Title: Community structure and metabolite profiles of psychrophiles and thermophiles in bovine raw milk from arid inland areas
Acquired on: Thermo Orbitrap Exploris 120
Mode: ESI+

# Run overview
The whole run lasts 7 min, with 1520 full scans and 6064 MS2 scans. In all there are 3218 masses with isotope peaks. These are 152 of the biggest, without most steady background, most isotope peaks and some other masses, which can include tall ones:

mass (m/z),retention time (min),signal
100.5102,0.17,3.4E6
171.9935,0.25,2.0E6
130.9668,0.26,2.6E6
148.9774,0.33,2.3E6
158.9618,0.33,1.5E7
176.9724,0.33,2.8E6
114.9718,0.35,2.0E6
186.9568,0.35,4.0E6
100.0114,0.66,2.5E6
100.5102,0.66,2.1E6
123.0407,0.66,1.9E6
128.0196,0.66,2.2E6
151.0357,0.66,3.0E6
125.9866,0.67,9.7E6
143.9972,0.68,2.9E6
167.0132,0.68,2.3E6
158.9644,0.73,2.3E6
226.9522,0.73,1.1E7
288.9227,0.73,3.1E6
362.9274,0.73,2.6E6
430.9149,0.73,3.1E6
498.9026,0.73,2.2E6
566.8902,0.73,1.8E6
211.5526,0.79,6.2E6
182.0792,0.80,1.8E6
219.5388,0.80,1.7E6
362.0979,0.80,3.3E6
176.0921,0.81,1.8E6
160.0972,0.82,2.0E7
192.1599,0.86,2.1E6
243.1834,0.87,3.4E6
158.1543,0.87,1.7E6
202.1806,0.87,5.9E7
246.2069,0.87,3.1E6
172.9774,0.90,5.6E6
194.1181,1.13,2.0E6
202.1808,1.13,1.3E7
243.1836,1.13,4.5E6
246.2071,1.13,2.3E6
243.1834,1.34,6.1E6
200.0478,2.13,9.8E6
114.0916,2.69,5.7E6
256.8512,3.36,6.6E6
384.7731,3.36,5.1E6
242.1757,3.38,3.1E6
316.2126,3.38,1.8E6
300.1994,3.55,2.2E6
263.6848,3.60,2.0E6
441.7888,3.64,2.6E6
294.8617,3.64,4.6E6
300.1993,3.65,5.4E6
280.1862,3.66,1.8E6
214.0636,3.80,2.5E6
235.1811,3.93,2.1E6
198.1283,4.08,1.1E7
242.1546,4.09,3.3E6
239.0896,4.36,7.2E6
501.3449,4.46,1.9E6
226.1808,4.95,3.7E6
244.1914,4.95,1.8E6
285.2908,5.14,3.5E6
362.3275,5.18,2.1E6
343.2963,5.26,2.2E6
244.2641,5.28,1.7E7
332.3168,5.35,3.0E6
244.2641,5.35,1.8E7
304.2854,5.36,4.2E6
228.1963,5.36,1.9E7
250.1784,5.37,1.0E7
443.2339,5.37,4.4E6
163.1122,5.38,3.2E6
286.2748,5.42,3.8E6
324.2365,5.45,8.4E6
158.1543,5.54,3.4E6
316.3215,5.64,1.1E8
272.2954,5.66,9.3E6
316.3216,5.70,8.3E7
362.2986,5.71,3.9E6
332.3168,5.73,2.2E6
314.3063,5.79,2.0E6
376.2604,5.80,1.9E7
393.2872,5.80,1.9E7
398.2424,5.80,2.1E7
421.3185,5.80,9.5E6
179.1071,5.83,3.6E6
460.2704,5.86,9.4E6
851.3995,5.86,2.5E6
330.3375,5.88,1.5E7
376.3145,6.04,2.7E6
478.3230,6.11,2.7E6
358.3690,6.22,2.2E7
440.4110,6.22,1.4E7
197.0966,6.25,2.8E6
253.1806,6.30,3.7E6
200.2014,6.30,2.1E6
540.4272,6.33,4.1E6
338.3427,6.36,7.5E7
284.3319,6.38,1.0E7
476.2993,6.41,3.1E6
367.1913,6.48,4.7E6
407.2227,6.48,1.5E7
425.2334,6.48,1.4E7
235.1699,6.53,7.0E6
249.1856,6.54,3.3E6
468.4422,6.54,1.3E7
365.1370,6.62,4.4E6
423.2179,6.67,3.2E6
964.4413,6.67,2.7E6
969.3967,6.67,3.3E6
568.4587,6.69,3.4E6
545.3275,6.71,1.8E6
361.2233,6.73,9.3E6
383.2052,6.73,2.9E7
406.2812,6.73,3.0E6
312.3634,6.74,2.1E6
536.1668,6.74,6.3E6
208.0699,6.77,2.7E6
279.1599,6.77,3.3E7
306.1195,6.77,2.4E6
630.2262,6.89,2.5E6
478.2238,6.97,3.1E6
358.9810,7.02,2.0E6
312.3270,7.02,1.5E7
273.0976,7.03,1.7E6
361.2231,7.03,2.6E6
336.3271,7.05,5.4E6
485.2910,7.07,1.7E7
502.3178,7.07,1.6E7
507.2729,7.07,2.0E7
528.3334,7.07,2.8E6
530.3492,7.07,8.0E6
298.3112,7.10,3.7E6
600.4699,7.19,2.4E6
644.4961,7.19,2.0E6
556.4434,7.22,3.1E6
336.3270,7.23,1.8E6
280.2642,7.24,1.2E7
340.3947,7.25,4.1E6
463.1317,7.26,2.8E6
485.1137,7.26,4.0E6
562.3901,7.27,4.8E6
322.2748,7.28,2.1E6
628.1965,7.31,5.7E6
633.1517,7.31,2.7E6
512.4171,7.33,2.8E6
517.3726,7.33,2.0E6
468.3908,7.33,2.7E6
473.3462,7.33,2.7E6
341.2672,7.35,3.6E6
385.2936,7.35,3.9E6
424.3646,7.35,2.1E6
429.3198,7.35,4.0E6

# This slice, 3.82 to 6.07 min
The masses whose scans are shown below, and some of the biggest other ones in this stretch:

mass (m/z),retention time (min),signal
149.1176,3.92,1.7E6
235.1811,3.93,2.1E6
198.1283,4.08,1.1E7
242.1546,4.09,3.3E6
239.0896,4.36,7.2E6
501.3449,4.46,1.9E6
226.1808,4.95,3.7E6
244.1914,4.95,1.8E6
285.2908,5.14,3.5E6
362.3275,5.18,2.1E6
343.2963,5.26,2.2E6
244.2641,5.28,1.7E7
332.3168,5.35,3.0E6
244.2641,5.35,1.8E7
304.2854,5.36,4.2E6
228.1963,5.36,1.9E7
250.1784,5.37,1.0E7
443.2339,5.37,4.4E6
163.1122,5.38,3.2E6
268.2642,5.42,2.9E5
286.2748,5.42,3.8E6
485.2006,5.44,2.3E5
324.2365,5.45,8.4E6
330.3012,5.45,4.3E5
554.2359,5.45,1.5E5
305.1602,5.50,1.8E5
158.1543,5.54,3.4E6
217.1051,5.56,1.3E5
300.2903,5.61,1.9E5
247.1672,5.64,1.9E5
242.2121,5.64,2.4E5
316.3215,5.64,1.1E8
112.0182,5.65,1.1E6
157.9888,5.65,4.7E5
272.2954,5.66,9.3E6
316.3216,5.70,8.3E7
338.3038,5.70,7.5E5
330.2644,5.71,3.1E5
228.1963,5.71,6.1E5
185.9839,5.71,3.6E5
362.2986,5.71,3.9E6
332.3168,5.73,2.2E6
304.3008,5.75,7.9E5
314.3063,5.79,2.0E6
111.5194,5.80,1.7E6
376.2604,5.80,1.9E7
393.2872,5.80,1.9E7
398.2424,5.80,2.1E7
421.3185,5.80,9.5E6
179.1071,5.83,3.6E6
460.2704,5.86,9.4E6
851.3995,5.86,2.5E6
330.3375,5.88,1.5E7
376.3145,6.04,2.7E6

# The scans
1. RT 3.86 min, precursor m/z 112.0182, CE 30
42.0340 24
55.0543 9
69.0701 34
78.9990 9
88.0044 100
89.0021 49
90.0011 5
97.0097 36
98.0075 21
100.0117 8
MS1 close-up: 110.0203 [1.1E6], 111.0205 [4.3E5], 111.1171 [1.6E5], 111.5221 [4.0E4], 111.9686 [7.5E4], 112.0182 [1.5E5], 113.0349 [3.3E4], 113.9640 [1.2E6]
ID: Unknown. The spectrum may be mixed.

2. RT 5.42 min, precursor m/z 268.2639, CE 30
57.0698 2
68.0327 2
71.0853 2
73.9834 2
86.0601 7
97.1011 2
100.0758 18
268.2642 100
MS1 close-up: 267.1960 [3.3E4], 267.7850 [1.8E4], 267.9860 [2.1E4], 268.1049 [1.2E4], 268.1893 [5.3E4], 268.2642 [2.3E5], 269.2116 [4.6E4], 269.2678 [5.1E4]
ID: The ion is C17H34NO+. Estimated probability 1.00.
Fragment ions: 57.0698 = C4H9+; 71.0853 = C5H11+; 86.0601 = C4H8NO+; 97.1011 = C7H13+; 100.0758 = C5H10NO+; 268.2642 = C17H34NO+ (precursor)

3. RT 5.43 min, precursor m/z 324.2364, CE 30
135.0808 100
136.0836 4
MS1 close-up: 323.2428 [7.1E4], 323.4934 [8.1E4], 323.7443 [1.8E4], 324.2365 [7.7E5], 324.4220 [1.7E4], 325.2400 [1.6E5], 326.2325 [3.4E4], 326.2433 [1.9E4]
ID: Candidate ion formulas, none certain: C19H34NOS+, score 0.89. Top candidate: [M+H]+ of C19H33NOS. By mass alone: 135.0808 C9H11O+.

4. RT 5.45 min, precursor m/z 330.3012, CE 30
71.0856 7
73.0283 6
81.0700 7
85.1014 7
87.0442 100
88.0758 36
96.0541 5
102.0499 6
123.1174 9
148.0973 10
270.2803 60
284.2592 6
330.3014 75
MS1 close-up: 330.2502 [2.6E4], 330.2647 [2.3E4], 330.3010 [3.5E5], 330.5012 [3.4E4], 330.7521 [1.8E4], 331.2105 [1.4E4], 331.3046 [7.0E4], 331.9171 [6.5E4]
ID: The ion is C19H40NO3+. Estimated probability 0.98.
Fragment ions: 71.0856 = C5H11+; 73.0283 = C3H5O2+; 81.0700 = C6H9+; 85.1014 = C6H13+; 87.0442 = C4H7O2+; 88.0758 = C4H10NO+; 123.1174 = C9H15+; 148.0973 = C6H14NO3+; 270.2803 = C17H36NO+ loss of C2H4O2; 284.2592 = C17H34NO2+ loss of C2H6O; 330.3014 = C19H40NO3+ (precursor)
Possible structures for C19H39NO3 [M+H]+ (probability): CCCCCCCCCCCCCN(CCO)CCOC(C)=O (in silico): 0.14; something else: 0.86

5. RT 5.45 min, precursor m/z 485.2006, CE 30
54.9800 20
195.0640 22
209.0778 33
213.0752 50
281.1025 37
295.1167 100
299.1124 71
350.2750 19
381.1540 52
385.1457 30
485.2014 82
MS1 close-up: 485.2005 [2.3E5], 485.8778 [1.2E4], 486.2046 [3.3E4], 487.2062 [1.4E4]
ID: Likely formula C21H34O11 ([M+Na]+, ion C21H34NaO11+). Estimated probability 1.00. Class: Carboxylic acids and derivatives.
Fragment ions: 54.9800 = NaO2+; 195.0640 = C8H12NaO4+; 281.1025 = C14H17O6+; 295.1167 = C13H20NaO6+; 299.1124 = C14H19O7+; 381.1540 = C17H26NaO8+; 485.2014 = C21H34NaO11+ (precursor)
Possible structures for C21H34O11 [M+Na]+ (probability): COC(=O)CC(C)OC(=O)CC(C)OC(=O)CC(C)OC(=O)CC(C)OC(=O)CC(C)O (in silico): 0.23; something else: 0.77

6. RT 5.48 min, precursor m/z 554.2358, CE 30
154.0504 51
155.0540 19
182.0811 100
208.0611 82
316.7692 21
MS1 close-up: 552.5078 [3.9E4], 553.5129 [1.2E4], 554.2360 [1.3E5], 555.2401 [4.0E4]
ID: Candidate ion formulas, none certain: C32H35F3NO2S+, score 0.24. By mass alone: 154.0504 C7H8NO3+.

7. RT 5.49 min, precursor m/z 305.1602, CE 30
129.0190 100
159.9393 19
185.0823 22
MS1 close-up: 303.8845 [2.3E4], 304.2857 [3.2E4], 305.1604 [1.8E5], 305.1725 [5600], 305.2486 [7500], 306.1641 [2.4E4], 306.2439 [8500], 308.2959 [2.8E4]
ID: The ion is C14H25O7+. Estimated probability 0.93.
Fragment ions: 129.0190 = C5H5O4+; 185.0823 = C9H13O4+
Possible structures for C14H24O7 [M+H]+ (probability): 5-butoxy-3-butoxycarbonyl-3-hydroxy-5-oxopentanoic acid, CCCCOC(=O)CC(O)(CC(=O)O)C(=O)OCCCC: 0.10; 2-[2-(2-ethylhexoxy)-2-oxoethyl]-2-hydroxybutanedioic acid, CCCCC(CC)COC(=O)CC(O)(CC(=O)O)C(=O)O: 0.05; 1,3-Dibutyl citrate, CCCCOC(=O)CC(O)(CC(=O)OCCCC)C(=O)O: 0.04; something else: 0.81

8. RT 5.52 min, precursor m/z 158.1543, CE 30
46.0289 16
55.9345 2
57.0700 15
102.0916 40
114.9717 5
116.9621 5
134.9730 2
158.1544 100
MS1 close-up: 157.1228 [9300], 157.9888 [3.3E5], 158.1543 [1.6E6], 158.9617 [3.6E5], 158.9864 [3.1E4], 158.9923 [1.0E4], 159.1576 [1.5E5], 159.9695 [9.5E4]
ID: Likely formula C9H19NO ([M+H]+, ion C9H20NO+). Estimated probability 0.96.
Fragment ions: 46.0289 = CH4NO+; 57.0700 = C4H9+; 102.0916 = C5H12NO+ loss of C4H8; 158.1544 = C9H20NO+ (precursor)

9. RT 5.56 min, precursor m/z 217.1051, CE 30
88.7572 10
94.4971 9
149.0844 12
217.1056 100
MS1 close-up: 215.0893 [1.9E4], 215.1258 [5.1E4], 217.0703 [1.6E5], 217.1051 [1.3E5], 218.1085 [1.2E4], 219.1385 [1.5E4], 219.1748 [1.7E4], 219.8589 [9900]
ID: Best ion formula, uncertain: C8H15ClN5+. The selected precursor is its M+1 isotope peak. The spectrum may be mixed.

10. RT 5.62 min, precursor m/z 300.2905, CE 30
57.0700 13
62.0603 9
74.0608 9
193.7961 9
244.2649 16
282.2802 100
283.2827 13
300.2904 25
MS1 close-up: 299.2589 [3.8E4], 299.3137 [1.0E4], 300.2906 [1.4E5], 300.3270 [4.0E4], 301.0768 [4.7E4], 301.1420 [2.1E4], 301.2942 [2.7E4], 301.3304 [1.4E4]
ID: The ion is C18H38NO2+. Estimated probability 1.00.
Fragment ions: 57.0700 = C4H9+; 62.0603 = C2H8NO+; 74.0608 = C3H8NO+; 244.2649 = C15H34NO+ loss of C3H4O; 282.2802 = C18H36NO+ loss of H2O; 300.2904 = C18H38NO2+ (precursor)
Possible structures for C18H37NO2 [M+H]+ (probability): 3-dehydro-sphinganine, CCCCCCCCCCCCCCCC(=O)C(N)CO: 0.20; something else: 0.80

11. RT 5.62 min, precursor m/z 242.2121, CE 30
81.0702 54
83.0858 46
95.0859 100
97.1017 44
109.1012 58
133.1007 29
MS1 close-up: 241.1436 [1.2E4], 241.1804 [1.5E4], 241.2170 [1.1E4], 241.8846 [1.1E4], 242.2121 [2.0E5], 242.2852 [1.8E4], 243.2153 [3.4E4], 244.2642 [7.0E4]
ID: The ion is C14H28NO2+. Estimated probability 1.00.
Fragment ions: 81.0702 = C6H9+; 83.0858 = C6H11+; 95.0859 = C7H11+; 97.1017 = C7H13+; 109.1012 = C8H13+; 133.1007 = C10H13+

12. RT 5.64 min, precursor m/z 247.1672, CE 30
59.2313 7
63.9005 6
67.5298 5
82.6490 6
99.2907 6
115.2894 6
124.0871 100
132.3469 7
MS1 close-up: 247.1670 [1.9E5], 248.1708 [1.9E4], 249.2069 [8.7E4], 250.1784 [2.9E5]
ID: [2M+H]+ of C6H9N3; best candidate, uncertain: 3,3'-Iminobispropanenitrile, N#CCCNCCC#N. This ion alone may not settle the call. Estimated probability 0.52.
Fragment ions: 124.0871 = C6H10N3+

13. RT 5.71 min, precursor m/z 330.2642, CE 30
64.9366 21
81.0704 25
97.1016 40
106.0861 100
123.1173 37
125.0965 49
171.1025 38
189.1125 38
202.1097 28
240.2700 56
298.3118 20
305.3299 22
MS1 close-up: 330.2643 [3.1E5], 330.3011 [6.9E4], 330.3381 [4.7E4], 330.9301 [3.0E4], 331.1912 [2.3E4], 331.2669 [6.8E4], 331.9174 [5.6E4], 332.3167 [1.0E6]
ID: By mass alone: 171.1025 C9H15O3+, 125.0965 C8H13O+, 123.1173 C9H15+, 106.0861 C4H12NO2+, 97.1016 C7H13+, 81.0704 C6H9+.

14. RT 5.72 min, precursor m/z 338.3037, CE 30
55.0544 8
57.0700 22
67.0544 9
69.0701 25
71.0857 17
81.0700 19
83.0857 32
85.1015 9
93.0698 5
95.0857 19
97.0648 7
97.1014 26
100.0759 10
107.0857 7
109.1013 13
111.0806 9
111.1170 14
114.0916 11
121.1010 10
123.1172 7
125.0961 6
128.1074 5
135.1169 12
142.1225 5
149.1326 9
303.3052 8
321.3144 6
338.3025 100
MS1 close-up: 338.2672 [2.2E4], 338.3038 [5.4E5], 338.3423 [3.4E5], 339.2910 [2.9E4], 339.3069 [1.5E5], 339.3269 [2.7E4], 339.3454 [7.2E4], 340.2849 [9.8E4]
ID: The ion is C19H41NNaO2+. This ion alone may not settle the call. Estimated probability 0.98.
Fragment ions: 55.0544 = C4H7+; 57.0700 = C4H9+; 67.0544 = C5H7+; 69.0701 = C5H9+; 71.0857 = C5H11+; 81.0700 = C6H9+; 83.0857 = C6H11+; 85.1015 = C6H13+; 93.0698 = C7H9+; 95.0857 = C7H11+; 97.0648 = C6H9O+; 97.1014 = C7H13+; 100.0759 = C5H10NO+; 107.0857 = C8H11+; 109.1013 = C8H13+; 111.0806 = C7H11O+; 111.1170 = C8H15+; 114.0916 = C6H12NO+; 121.1010 = C9H13+; 123.1172 = C9H15+; 125.0961 = C8H13O+; 128.1074 = C7H14NO+; 135.1169 = C10H15+; 142.1225 = C8H16NO+; 149.1326 = C11H17+; 338.3025 = C19H41NNaO2+ (precursor)

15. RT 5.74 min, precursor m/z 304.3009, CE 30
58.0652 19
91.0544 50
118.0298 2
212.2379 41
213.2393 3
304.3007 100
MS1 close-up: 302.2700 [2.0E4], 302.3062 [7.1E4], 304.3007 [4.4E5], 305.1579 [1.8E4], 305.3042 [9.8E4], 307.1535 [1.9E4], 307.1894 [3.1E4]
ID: The ion is C21H38N+. Estimated probability 1.00. Class: Benzene and substituted derivatives.
Fragment ions: 58.0652 = C3H8N+; 91.0544 = C7H7+; 212.2379 = C14H30N+ loss of C7H8; 304.3007 = C21H38N+ (precursor)

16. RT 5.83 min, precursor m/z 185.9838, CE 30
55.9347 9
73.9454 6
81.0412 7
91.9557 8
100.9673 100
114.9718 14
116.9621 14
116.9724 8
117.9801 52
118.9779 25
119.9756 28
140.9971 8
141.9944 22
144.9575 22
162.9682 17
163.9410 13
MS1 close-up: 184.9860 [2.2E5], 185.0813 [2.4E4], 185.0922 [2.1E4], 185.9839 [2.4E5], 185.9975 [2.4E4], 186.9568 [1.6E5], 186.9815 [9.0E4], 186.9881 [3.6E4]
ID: Likely inorganic or metal-containing ion. Estimated probability 0.80.

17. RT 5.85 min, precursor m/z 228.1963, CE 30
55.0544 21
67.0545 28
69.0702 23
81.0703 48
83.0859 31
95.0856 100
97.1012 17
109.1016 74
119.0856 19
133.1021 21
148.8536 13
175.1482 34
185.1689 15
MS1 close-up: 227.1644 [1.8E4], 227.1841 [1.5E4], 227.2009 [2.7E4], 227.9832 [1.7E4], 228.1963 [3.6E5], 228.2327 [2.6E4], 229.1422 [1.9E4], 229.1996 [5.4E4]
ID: The ion is C13H26NO2+. Estimated probability 1.00.
Fragment ions: 55.0544 = C4H7+; 67.0545 = C5H7+; 69.0702 = C5H9+; 81.0703 = C6H9+; 83.0859 = C6H11+; 95.0856 = C7H11+; 97.1012 = C7H13+; 109.1016 = C8H13+; 119.0856 = C9H11+; 133.1021 = C10H13+; 175.1482 = C13H19+ loss of 2 H2O + NH3

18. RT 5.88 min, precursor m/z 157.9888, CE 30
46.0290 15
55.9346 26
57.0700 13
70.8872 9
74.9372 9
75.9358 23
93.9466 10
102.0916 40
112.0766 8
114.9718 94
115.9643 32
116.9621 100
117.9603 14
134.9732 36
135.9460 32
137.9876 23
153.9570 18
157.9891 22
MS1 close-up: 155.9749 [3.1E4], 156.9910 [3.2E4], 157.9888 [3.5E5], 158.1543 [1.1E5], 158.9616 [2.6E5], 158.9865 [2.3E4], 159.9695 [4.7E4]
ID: Likely inorganic or metal-containing ion. Estimated probability 0.80.

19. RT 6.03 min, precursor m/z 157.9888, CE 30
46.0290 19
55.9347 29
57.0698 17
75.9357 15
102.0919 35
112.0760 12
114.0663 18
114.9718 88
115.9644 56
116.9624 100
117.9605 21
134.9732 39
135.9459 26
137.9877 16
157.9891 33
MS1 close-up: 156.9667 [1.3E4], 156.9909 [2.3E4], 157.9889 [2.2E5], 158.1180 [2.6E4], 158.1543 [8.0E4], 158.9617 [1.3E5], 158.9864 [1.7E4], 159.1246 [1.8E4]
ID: Likely inorganic or metal-containing ion. Estimated probability 0.80.

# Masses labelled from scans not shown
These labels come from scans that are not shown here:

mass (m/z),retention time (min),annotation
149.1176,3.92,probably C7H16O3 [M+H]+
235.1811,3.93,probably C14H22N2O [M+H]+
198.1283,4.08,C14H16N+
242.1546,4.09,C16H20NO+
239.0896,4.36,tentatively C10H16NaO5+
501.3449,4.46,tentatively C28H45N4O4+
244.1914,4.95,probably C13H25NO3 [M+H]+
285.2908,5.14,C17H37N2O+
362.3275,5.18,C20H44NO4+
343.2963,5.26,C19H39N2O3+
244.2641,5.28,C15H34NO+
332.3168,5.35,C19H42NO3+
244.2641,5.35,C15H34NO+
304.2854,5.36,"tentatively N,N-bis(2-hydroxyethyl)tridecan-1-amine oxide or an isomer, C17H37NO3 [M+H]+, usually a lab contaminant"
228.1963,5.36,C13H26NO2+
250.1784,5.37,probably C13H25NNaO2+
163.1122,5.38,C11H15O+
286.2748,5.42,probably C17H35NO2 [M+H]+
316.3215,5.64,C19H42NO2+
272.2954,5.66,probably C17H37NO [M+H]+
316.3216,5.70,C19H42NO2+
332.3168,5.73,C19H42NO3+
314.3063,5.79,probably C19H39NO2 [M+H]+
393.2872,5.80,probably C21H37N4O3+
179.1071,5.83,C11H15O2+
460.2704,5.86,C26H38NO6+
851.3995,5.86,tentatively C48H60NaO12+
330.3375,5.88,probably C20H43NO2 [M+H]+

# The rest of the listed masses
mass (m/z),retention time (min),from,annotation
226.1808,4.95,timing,probably [M+H-H2O]+ of the molecule that gives 244.1914 (C13H25NO3)
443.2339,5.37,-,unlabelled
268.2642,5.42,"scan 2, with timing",probably [M+H-H2O]+ of the molecule that gives 286.2748 (C17H35NO2)
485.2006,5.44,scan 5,probably C21H34O11 [M+Na]+
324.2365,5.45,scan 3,unlabelled
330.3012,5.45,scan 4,C19H40NO3+
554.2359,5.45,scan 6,unlabelled
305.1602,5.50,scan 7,C14H25O7+
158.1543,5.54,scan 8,probably C9H19NO [M+H]+
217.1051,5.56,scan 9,perhaps an isotope peak of C8H15ClN5+
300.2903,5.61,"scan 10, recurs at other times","C18H38NO2+ (perhaps background, or a peak's tail)"
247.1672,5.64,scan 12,"tentatively 3,3'-Iminobispropanenitrile, C6H9N3 [2M+H]+"
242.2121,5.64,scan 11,C14H28NO2+
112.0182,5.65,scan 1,unlabelled
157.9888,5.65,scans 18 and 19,probably an inorganic or metal-containing ion
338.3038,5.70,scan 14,probably C19H41NNaO2+
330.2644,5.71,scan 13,unlabelled
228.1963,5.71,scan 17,C13H26NO2+
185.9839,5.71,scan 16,probably an inorganic or metal-containing ion
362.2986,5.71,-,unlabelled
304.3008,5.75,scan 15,C21H38N+
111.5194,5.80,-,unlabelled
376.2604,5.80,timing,probably [M+H]+ of the molecule that gives 393.2872 (C21H33N3O3)
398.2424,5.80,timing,probably [M+Na]+ of the molecule that gives 393.2872 (C21H33N3O3)
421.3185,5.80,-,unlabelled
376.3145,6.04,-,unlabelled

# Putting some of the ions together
- At 4.95 min, 2 masses probably come from one molecule, C13H25NO3: 244.1914 [M+H]+ and 226.1808 [M+H-H2O]+.
- At 5.42 min, 2 masses probably come from one molecule, C17H35NO2: 286.2748 [M+H]+ and 268.2642 [M+H-H2O]+.
- At 5.80 min, 3 masses probably come from one molecule, C21H33N3O3: 393.2872 [M+NH4]+, 376.2604 [M+H]+ and 398.2424 [M+Na]+.